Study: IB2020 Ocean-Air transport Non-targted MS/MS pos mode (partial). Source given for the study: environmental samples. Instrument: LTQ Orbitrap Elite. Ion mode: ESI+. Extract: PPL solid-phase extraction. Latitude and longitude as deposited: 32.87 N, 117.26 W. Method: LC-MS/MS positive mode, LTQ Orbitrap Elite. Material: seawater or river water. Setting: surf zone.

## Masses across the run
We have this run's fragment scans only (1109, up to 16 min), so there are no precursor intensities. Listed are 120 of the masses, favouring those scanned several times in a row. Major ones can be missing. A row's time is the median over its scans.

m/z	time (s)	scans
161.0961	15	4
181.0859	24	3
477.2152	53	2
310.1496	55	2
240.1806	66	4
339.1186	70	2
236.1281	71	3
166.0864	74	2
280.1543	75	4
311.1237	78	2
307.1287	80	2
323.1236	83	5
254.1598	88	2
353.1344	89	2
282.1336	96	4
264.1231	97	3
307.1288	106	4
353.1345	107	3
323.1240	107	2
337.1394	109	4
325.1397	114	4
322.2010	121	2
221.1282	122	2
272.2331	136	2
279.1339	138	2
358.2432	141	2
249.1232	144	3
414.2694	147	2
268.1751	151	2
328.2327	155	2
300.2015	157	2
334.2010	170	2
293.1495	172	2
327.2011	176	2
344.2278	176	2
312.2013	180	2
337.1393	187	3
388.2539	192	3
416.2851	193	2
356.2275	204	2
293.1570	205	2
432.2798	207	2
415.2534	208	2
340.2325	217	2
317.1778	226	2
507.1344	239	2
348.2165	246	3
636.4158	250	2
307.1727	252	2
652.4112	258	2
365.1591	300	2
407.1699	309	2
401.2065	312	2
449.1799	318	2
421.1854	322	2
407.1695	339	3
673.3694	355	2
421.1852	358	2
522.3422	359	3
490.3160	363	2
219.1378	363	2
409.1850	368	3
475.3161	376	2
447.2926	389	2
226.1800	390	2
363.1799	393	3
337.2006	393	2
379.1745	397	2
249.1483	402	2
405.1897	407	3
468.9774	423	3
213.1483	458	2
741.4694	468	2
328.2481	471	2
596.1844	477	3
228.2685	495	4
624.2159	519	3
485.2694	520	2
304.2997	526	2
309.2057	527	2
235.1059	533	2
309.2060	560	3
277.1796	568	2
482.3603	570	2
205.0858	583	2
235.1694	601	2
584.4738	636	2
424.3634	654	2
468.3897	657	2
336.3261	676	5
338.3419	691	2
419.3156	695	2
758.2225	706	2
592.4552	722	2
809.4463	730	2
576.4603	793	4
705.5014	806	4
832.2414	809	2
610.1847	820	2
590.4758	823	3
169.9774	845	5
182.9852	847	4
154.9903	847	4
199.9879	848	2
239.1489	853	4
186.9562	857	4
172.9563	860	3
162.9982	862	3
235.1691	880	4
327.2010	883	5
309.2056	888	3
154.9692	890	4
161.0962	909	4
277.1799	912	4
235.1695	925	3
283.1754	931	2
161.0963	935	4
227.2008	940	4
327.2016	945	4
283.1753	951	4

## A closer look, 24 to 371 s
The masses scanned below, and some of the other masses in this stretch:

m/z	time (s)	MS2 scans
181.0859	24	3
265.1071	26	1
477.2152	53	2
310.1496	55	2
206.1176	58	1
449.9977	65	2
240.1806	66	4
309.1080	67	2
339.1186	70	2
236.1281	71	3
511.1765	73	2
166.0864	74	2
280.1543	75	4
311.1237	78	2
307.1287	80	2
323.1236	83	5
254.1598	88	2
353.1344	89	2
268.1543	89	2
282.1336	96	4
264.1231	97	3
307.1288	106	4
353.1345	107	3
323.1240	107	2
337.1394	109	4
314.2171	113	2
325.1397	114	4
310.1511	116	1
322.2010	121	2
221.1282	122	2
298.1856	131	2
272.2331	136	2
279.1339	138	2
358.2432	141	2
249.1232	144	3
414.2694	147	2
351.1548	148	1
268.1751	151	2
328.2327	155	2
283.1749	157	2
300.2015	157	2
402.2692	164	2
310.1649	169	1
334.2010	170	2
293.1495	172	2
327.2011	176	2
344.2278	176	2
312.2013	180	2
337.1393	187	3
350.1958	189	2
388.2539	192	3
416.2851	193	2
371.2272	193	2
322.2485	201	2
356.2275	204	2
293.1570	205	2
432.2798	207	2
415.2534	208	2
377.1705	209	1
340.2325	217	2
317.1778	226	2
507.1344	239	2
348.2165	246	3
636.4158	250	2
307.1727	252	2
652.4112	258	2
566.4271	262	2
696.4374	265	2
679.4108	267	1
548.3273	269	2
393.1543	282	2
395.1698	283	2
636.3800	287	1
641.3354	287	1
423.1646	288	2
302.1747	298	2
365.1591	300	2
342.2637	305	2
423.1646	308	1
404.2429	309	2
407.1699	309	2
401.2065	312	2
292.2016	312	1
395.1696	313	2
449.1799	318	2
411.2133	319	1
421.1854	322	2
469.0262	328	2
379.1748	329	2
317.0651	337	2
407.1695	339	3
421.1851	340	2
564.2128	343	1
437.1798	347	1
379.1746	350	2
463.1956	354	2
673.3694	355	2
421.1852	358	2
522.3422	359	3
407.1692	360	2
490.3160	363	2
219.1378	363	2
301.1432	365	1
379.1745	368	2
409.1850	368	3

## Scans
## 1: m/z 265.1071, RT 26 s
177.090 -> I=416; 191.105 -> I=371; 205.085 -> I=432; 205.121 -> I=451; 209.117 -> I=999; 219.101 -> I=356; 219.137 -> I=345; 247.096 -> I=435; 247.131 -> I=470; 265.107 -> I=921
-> The ion is C14H17O5+. Estimated probability 0.98.
Ranked candidates for C14H16O5 [M+H]+:
  Infectopyrone, COc1cc(C(C)=CC(C)=CC(=O)O)oc(=O)c1C 0.17
  COC1=CC(=O)C2CC=CC(CC(=O)O)C2(C)C1=O 0.17
  2-(4,6-dimethoxy-3,5-dimethyl-1-benzofuran-2-yl)acetic acid, COc1cc2oc(CC(=O)O)c(C)c2c(OC)c1C 0.07
  other 0.59
Fragment ions:
  177.090 = C11H13O2+
  191.105 = C12H15O2+
  205.085 = C12H13O3+
  209.117 = C12H17O3+
  219.101 = C13H15O3+
  247.096 = C14H15O4+
  265.107 = precursor

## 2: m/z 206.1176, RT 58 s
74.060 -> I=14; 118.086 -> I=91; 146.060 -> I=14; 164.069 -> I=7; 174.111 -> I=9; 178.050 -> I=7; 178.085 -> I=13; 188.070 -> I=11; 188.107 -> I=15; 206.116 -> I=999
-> The ion is C12H16NO2+. Estimated probability 0.98.
Fragment ions:
  74.060 = C3H8NO+
  118.086 = C5H12NO2+
  146.060 = C9H8NO+
  164.069 = C9H10NO2+
  178.085 = C10H12NO2+
  188.107 = C12H14NO+
  206.116 = precursor

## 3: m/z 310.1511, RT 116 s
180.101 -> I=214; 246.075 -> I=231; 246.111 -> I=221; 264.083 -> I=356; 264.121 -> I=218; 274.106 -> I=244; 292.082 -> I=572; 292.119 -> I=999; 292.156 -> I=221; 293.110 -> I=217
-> Reads as metal adduct ion. Estimated probability 0.55.

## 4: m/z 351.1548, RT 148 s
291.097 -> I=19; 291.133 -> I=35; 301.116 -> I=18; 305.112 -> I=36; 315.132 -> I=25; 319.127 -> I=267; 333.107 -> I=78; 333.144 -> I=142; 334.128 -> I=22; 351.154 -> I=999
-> Best ion formula, uncertain: C17H23N2O6+. Estimated probability 0.75.
Fragment ions:
  291.097 = C14H15N2O5+
  291.133 = C15H19N2O4+
  305.112 = C15H17N2O5+
  315.132 = C17H19N2O4+
  319.127 = C16H19N2O5+
  333.144 = C17H21N2O5+
  334.128 = C17H20NO6+
  351.154 = precursor

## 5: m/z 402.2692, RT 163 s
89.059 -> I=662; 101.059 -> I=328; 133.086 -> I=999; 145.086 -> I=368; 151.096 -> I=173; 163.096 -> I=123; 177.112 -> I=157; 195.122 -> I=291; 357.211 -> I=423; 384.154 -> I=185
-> Ion C17H40NO9+, likely [M+NH4]+ of C17H36O9; structure open. Estimated probability 0.90.
Fragment ions:
  89.059 = C4H9O2+
  101.059 = C5H9O2+
  133.086 = C6H13O3+
  145.086 = C7H13O3+
  151.096 = C6H15O4+
  163.096 = C7H15O4+
  177.112 = C8H17O4+
  195.122 = C8H19O5+
  357.211 = C15H33O9+

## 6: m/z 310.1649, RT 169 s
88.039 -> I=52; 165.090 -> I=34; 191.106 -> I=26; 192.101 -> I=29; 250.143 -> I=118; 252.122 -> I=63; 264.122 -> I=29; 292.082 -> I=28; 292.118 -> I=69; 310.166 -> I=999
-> Mass differences fit C2H6O to 264.122, C2H4O2 to 250.143. Small ions: 165.090 C10H13O2+, 88.039 C3H6NO2+.

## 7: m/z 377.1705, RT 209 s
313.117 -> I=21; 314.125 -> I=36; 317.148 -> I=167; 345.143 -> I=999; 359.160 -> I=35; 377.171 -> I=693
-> Ion C19H25N2O6+, likely [M+H]+ of C19H24N2O6; structure open. Estimated probability 0.96.
Fragment ions:
  317.148 = C17H21N2O4+
  345.143 = C18H21N2O5+
  377.171 = precursor

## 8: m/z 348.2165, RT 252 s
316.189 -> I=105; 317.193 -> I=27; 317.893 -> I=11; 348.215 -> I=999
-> Best ion formula, uncertain: C20H30NO4+. Estimated probability 0.74.
Fragment ions:
  316.189 = C19H26NO3+
  348.215 = precursor

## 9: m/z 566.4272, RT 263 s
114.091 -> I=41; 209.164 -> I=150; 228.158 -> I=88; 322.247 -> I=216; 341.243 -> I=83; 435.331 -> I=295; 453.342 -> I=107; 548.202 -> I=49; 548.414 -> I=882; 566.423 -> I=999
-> Ion C30H56N5O5+, likely [M+H]+ of C30H55N5O5; structure open. Estimated probability 0.82.
Ranked candidates for C30H55N5O5 [M+H]+:
  O=C1CCCCCNC(=O)CCCCCNC(=O)CCCCCNC(=O)CCCCCNC(=O)CCCCCN1 0.45
  other 0.55
Fragment ions:
  114.091 = C6H12NO+
  209.164 = C12H21N2O+
  228.158 = C12H22NO3+
  322.247 = C18H32N3O2+
  435.331 = C24H43N4O3+
  453.342 = C24H45N4O4+
  548.414 = C30H54N5O4+
  566.423 = precursor

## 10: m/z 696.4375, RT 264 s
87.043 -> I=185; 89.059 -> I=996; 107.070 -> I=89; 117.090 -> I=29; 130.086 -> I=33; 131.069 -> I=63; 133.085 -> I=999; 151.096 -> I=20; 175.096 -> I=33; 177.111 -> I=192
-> Likely HO-PEG15-OH, OCCOCCOCCOCCOCCOCCOCCOCCOCCOCCOCCOCCOCCOCCOCCO (C30H62O16, [M+NH4]+). Estimated probability 0.89. Class: Organooxygen compounds.
Ranked candidates for C30H62O16 [M+NH4]+:
  HO-PEG15-OH, OCCOCCOCCOCCOCCOCCOCCOCCOCCOCCOCCOCCOCCOCCOCCO 0.89
  other 0.11
Fragment ions:
  87.043 = C4H7O2+
  89.059 = C4H9O2+
  107.070 = C4H11O3+
  131.069 = C6H11O3+
  133.085 = C6H13O3+
  177.111 = C8H17O4+

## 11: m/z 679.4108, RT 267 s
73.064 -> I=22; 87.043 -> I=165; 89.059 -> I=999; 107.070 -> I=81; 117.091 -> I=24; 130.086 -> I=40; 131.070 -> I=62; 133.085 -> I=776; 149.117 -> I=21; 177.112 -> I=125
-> Elutes with scan 10, and the two masses fit one molecule, C30H62O16, as [M+NH4]+ there and [M+H]+ here. Likely HO-PEG15-OH, OCCOCCOCCOCCOCCOCCOCCOCCOCCOCCOCCOCCOCCOCCOCCO (C30H62O16, [M+H]+). Estimated probability 0.86. Class: Organooxygen compounds.
Ranked candidates for C30H62O16 [M+H]+:
  HO-PEG15-OH, OCCOCCOCCOCCOCCOCCOCCOCCOCCOCCOCCOCCOCCOCCOCCO 0.86
  other 0.14
Fragment ions:
  87.043 = C4H7O2+
  89.059 = C4H9O2+
  107.070 = C4H11O3+
  131.070 = C6H11O3+
  133.085 = C6H13O3+
  177.112 = C8H17O4+

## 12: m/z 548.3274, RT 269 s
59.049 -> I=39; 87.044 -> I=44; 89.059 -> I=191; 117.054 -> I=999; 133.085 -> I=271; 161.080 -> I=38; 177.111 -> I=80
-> Likely COC(=O)COCCOCCOCCOCCOCCOCCOCCOCCOCCOCCO (C23H46O13, [M+NH4]+). Estimated probability 0.73. Class: Carboxylic acids and derivatives.
Ranked candidates for C23H46O13 [M+NH4]+:
  COC(=O)COCCOCCOCCOCCOCCOCCOCCOCCOCCOCCO 0.73
  O=C(O)CCOCCOCCOCCOCCOCCOCCOCCOCCOCCOCCO 0.04
  other 0.23
Fragment ions:
  87.044 = C4H7O2+
  89.059 = C4H9O2+
  117.054 = C5H9O3+
  133.085 = C6H13O3+
  177.111 = C8H17O4+

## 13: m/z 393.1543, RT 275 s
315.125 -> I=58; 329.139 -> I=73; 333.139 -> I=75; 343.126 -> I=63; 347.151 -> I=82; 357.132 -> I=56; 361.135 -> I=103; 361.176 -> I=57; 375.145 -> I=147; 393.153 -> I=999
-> The ion is C20H25O8+. A better scan would help confirm this.

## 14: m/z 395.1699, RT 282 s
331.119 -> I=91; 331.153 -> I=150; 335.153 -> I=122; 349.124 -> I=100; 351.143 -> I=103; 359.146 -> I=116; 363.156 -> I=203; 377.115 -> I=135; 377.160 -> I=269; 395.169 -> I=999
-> Ion C20H27O8+, likely [M+H]+ of C20H26O8; structure open.

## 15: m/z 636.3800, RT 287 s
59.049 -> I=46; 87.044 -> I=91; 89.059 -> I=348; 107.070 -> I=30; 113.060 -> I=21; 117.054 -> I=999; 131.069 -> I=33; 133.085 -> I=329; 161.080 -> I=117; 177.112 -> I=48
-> Likely COC(=O)COCCOCCOCCOCCOCCOCCOCCOCCOCCOCCOCCOCCO (C27H54O15, [M+NH4]+). Estimated probability 0.74.
Ranked candidates for C27H54O15 [M+NH4]+:
  COC(=O)COCCOCCOCCOCCOCCOCCOCCOCCOCCOCCOCCOCCO 0.74
  O=C(O)CCOCCOCCOCCOCCOCCOCCOCCOCCOCCOCCOCCOCCO 0.06
  other 0.20
Fragment ions:
  59.049 = C3H7O+
  87.044 = C4H7O2+
  89.059 = C4H9O2+
  117.054 = C5H9O3+
  133.085 = C6H13O3+
  161.080 = C7H13O4+
  177.112 = C8H17O4+

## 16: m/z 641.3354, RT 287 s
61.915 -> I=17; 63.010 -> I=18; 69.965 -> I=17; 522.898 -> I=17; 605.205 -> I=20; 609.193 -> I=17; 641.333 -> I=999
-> Elutes with scan 15, and together they fit one molecule, C27H54O15, as [M+NH4]+ there and [M+Na]+ here. So this ion is probably C27H54NaO15+.

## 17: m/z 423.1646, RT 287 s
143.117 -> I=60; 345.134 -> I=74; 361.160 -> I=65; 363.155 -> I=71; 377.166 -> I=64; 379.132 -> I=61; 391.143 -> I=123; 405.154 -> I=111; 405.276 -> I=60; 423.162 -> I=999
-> Best ion formula, uncertain: C21H27O9+.

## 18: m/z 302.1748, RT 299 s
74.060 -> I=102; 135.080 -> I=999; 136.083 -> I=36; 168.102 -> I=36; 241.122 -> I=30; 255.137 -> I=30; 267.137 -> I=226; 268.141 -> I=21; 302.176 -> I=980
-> [M+H]+ of C18H23NO3; best candidate, uncertain: 4-[2-[4-(3-amino-2-hydroxypropoxy)phenyl]propan-2-yl]phenol, CC(C)(c1ccc(O)cc1)c1ccc(OCC(O)CN)cc1. Estimated probability 0.60. Class: Benzene and substituted derivatives.
Ranked candidates:
  4-[2-[4-(3-amino-2-hydroxypropoxy)phenyl]propan-2-yl]phenol, CC(C)(c1ccc(O)cc1)c1ccc(OCC(O)CN)cc1 as [M+H]+ 0.60
  4-[2-[4-(oxiran-2-ylmethoxy)phenyl]propan-2-yl]phenol, CC(C)(c1ccc(O)cc1)c1ccc(OCC2CO2)cc1 as [M+NH4]+ 0.03
  other 0.37
Fragment ions:
  74.060 = C3H8NO+
  135.080 = C9H11O+
  267.137 = C18H19O2+
  302.176 = precursor

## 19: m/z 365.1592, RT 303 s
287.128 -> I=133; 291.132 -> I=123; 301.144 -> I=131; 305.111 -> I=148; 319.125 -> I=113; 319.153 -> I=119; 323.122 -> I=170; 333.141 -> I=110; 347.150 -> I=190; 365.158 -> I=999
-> The ion is C19H25O7+. A better scan would help confirm this.

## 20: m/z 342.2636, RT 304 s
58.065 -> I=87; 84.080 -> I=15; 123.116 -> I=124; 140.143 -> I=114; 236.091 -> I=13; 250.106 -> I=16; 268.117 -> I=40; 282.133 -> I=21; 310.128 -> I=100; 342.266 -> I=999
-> Small ions: 140.143 C9H18N+, 123.116 C9H15+, 84.080 C5H10N+, 58.065 C3H8N+.

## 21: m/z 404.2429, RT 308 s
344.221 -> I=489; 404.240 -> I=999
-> The ion is C23H34NO5+. A better scan would help confirm this. Estimated probability 0.97.
Fragment ions:
  344.221 = C21H30NO3+
  404.240 = precursor

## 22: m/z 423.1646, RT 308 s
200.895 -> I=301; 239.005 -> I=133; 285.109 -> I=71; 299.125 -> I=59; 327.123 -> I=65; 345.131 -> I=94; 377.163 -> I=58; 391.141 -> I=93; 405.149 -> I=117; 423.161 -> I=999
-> Best ion formula, uncertain: C21H27O9+.

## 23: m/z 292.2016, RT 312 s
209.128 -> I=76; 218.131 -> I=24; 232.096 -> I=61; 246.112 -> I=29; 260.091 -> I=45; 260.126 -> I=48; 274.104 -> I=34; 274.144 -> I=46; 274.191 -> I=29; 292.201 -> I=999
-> Mass differences fit H2O to 274.191.

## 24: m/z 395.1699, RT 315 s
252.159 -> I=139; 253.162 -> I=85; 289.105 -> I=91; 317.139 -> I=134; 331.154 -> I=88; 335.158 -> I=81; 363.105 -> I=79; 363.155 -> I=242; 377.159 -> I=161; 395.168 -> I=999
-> Ion C20H27O8+, likely [M+H]+ of C20H26O8; structure open.

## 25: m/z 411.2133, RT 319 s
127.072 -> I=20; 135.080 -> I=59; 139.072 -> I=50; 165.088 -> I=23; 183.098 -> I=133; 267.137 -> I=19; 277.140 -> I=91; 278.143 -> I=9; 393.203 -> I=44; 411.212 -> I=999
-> Ion C21H27N6O3+, likely [M+H]+ of C21H26N6O3; structure open. Estimated probability 0.91.
Ranked candidates for C21H26N6O3 [M+H]+:
  CC(C)(c1ccc(O)cc1)c1ccc(OCC(O)CNc2nc(N)nc(N)n2)cc1 (in silico) 0.21
  other 0.79
Fragment ions:
  135.080 = C9H11O+
  165.088 = C6H9N6+
  183.098 = C6H11N6O+
  277.140 = C12H17N6O2+
  411.212 = precursor

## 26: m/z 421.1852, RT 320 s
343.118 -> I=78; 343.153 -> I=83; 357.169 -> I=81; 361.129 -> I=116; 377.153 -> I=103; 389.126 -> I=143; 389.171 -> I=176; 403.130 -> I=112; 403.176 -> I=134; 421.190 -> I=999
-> Mass differences fit CH2O2 + H2O to 357.169.

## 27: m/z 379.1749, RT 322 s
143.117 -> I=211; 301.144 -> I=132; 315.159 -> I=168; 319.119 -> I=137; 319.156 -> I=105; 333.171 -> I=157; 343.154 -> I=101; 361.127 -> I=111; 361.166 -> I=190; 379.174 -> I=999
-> The ion is C20H27O7+. A better scan would help confirm this.

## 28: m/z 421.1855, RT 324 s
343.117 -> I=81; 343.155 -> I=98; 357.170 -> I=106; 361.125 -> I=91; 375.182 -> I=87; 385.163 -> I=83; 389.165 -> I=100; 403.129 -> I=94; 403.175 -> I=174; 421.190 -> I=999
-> Mass differences fit 2 H2O to 385.163.

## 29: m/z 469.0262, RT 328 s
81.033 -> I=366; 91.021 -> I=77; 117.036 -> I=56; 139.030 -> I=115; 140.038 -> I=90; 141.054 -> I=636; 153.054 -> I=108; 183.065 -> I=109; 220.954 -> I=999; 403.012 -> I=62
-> Small ions: 153.054 C8H9O3+, 141.054 C7H9O3+, 81.033 C5H5O+.

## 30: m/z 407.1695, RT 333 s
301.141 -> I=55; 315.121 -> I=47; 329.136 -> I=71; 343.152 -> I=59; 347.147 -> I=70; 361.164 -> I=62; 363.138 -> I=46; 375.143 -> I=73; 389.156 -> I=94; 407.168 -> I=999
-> Ion C21H27O8+, likely [M+H]+ of C21H26O8; structure open.

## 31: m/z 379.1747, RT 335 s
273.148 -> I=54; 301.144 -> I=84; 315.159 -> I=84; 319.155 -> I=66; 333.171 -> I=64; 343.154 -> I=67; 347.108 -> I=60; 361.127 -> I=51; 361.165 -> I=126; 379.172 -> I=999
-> The ion is C20H27O7+. A better scan would help confirm this.

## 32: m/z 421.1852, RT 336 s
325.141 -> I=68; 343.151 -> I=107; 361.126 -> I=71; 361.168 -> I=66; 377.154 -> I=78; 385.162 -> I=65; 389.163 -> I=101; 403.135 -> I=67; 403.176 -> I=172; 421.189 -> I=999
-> Mass differences fit 2 H2O to 385.162.

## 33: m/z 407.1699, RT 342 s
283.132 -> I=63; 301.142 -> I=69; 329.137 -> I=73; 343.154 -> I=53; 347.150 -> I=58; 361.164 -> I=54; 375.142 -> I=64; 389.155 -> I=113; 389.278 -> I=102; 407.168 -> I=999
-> Ion C21H27O8+, likely [M+H]+ of C21H26O8; structure open. Estimated probability 0.84.
Fragment ions:
  283.132 = C18H19O3+
  301.142 = C18H21O4+
  329.137 = C19H21O5+
  375.142 = C20H23O7+
  407.168 = precursor

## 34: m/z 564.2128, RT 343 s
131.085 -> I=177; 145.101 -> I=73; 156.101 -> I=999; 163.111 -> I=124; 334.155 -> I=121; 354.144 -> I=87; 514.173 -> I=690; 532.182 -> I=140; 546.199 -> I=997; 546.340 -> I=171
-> Small ions: 163.111 C11H15O+, 156.101 C8H14NO2+, 145.101 C11H13+, 131.085 C10H11+. Tentative formulas, best first: C29H36NNaO7P+ 0.14.

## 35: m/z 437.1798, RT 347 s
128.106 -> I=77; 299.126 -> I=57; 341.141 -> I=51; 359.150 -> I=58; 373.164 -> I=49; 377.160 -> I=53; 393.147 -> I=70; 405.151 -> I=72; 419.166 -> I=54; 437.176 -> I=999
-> Best ion formula, uncertain: C22H29O9+.

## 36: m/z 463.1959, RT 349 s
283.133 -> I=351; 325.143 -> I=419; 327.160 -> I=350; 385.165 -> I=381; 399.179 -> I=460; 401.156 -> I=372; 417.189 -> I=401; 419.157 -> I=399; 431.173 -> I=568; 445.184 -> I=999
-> Mass differences fit H2O to 445.184, CH2O2 to 417.189, CH2O2 + H2O to 399.179.

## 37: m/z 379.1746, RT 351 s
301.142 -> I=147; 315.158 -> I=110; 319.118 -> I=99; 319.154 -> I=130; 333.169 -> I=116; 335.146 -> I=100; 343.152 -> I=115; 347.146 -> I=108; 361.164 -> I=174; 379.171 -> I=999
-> Mass differences fit H2O to 361.164, 2 H2O to 343.152, CH2O2 to 333.169, CH2O2 + H2O to 315.158.

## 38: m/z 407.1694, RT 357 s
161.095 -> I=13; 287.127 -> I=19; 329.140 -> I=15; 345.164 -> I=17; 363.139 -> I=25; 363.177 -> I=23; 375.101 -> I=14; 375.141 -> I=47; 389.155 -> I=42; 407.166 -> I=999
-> The ion is C21H27O8+. A better scan would help confirm this.

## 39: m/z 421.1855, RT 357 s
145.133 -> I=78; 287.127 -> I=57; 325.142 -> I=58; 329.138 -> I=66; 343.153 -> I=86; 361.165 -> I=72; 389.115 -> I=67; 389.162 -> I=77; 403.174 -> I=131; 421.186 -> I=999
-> Mass differences fit H2O to 403.174. Small ions: 145.133 C7H17N2O+.

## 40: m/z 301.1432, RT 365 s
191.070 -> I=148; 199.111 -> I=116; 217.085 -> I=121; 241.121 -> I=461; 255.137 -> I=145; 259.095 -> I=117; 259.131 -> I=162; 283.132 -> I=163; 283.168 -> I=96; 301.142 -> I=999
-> The ion is C18H21O4+. Estimated probability 0.99.
Fragment ions:
  191.070 = C11H11O3+
  199.111 = C14H15O+
  217.085 = C13H13O3+
  241.121 = C16H17O2+
  255.137 = C17H19O2+
  259.095 = C15H15O4+
  259.131 = C16H19O3+
  283.132 = C18H19O3+
  301.142 = precursor

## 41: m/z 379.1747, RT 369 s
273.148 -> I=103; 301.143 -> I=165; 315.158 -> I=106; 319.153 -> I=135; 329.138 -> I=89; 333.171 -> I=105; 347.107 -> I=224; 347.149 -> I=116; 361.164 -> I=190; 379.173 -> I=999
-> Ion C20H27O7+, likely [M+H]+ of C20H26O7; structure open. Estimated probability 0.90.
Fragment ions:
  273.148 = C17H21O3+
  301.143 = C18H21O4+
  315.158 = C19H23O4+
  319.153 = C18H23O5+
  329.138 = C19H21O5+
  361.164 = C20H25O6+
  379.173 = precursor

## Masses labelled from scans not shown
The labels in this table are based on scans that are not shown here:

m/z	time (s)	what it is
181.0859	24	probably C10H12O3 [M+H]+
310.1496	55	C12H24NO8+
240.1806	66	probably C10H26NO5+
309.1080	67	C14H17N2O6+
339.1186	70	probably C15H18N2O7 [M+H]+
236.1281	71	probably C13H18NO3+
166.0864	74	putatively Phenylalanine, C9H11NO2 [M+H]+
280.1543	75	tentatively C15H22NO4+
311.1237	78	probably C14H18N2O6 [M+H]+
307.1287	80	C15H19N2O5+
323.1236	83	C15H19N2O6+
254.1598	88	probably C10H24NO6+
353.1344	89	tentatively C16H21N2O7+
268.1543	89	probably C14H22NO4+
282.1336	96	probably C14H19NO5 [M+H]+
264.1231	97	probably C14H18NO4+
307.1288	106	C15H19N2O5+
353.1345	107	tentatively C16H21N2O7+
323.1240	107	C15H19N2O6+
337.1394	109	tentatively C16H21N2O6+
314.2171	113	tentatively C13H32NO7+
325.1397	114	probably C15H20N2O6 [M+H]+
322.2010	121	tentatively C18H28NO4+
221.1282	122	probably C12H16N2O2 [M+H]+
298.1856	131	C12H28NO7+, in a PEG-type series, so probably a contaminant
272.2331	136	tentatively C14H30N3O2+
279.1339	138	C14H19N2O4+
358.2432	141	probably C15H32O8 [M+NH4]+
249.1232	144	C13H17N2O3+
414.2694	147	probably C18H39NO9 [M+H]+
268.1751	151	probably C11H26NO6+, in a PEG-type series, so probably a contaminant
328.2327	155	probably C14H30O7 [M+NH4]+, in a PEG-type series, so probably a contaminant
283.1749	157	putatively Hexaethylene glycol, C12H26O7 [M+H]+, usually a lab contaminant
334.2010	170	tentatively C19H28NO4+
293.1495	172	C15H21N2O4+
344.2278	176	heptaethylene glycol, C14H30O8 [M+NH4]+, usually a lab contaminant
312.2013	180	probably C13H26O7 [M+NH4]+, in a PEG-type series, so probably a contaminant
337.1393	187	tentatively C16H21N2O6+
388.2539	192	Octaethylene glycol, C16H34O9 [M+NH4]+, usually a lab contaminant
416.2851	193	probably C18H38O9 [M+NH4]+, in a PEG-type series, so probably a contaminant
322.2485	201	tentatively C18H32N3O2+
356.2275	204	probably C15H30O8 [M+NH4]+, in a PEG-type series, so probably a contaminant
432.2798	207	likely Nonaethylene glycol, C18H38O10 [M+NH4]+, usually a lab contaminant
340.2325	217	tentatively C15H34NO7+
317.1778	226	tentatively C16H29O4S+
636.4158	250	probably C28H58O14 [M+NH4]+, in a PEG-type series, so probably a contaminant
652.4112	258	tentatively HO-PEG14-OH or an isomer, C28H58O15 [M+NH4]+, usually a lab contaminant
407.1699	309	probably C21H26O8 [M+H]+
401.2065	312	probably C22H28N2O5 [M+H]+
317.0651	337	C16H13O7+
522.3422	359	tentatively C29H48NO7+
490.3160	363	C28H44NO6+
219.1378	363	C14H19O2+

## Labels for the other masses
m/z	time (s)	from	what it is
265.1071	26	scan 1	C14H17O5+
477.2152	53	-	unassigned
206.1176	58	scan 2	C12H16NO2+
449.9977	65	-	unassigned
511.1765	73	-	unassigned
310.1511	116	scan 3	probably a metal adduct ion
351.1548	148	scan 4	tentatively C17H23N2O6+
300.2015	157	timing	probably [M+NH4]+ of the molecule that gives 283.1749 (putatively Hexaethylene glycol), usually a lab contaminant
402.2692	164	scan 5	probably C17H36O9 [M+NH4]+
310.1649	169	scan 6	unassigned
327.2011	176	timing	probably [M+H]+ of the molecule that gives 344.2278 (heptaethylene glycol), usually a lab contaminant
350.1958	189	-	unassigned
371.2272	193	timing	probably [M+H]+ of the molecule that gives 388.2539 (Octaethylene glycol), usually a lab contaminant
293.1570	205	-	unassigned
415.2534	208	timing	probably [M+H]+ of the molecule that gives 432.2798 (likely Nonaethylene glycol), usually a lab contaminant
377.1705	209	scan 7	probably C19H24N2O6 [M+H]+
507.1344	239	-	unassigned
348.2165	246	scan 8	tentatively C20H30NO4+
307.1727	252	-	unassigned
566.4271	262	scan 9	probably C30H55N5O5 [M+H]+
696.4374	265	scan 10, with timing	probably [M+NH4]+ of the molecule that gives 679.4108 (likely HO-PEG15-OH), usually a lab contaminant
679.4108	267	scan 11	likely HO-PEG15-OH, C30H62O16 [M+H]+, usually a lab contaminant
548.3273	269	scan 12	likely COC(=O)COCCOCCOCCOCCOCCOCCOCCOCCOCCOCCO, C23H46O13 [M+NH4]+, usually a lab contaminant
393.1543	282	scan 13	probably C20H25O8+
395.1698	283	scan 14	probably C20H26O8 [M+H]+
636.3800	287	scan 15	likely COC(=O)COCCOCCOCCOCCOCCOCCOCCOCCOCCOCCOCCOCCO, C27H54O15 [M+NH4]+, usually a lab contaminant
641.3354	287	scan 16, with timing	probably [M+Na]+ of the molecule that gives 636.3800 (C27H54O15), usually a lab contaminant
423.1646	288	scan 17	tentatively C21H27O9+
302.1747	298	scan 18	tentatively 4-[2-[4-(3-amino-2-hydroxypropoxy)phenyl]propan-2-yl]phenol, C18H23NO3 [M+H]+, usually a lab contaminant
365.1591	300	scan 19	probably C19H25O7+
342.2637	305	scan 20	unassigned
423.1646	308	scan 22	tentatively C21H27O9+
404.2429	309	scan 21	probably C23H34NO5+
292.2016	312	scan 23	unassigned
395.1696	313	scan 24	probably C20H26O8 [M+H]+
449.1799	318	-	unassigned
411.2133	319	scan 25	probably C21H26N6O3 [M+H]+
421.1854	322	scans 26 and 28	unassigned
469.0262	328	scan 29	unassigned
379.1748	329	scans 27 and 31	probably C20H27O7+
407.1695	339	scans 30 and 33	probably C21H26O8 [M+H]+
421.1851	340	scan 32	unassigned
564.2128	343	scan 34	unassigned
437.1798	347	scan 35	tentatively C22H29O9+
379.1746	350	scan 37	unassigned
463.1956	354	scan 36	unassigned
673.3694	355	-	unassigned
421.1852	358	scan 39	unassigned
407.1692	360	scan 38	probably C21H27O8+
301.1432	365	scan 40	C18H21O4+
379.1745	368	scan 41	probably C20H26O7 [M+H]+
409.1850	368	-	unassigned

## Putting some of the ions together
- At 157 s, 2 masses probably come from one molecule, putatively Hexaethylene glycol (C12H26O7), usually a lab contaminant: 283.1749 [M+H]+ and 300.2015 [M+NH4]+.
- At 176 s, 2 masses probably come from one molecule, heptaethylene glycol (C14H30O8), usually a lab contaminant: 344.2278 [M+NH4]+ and 327.2011 [M+H]+.
- At 192 s, 2 masses probably come from one molecule, Octaethylene glycol (C16H34O9), usually a lab contaminant: 388.2539 [M+NH4]+ and 371.2272 [M+H]+.
- At 207 s, 2 masses probably come from one molecule, likely Nonaethylene glycol (C18H38O10), usually a lab contaminant: 432.2798 [M+NH4]+ and 415.2534 [M+H]+.
- At 267 s, 2 masses probably come from one molecule, likely HO-PEG15-OH (C30H62O16), usually a lab contaminant: 679.4108 [M+H]+ and 696.4374 [M+NH4]+.
- At 287 s, 2 masses probably come from one molecule, likely COC(=O)COCCOCCOCCOCCOCCOCCOCCOCCOCCOCCOCCOCCO (C27H54O15), usually a lab contaminant: 636.3800 [M+NH4]+ and 641.3354 [M+Na]+.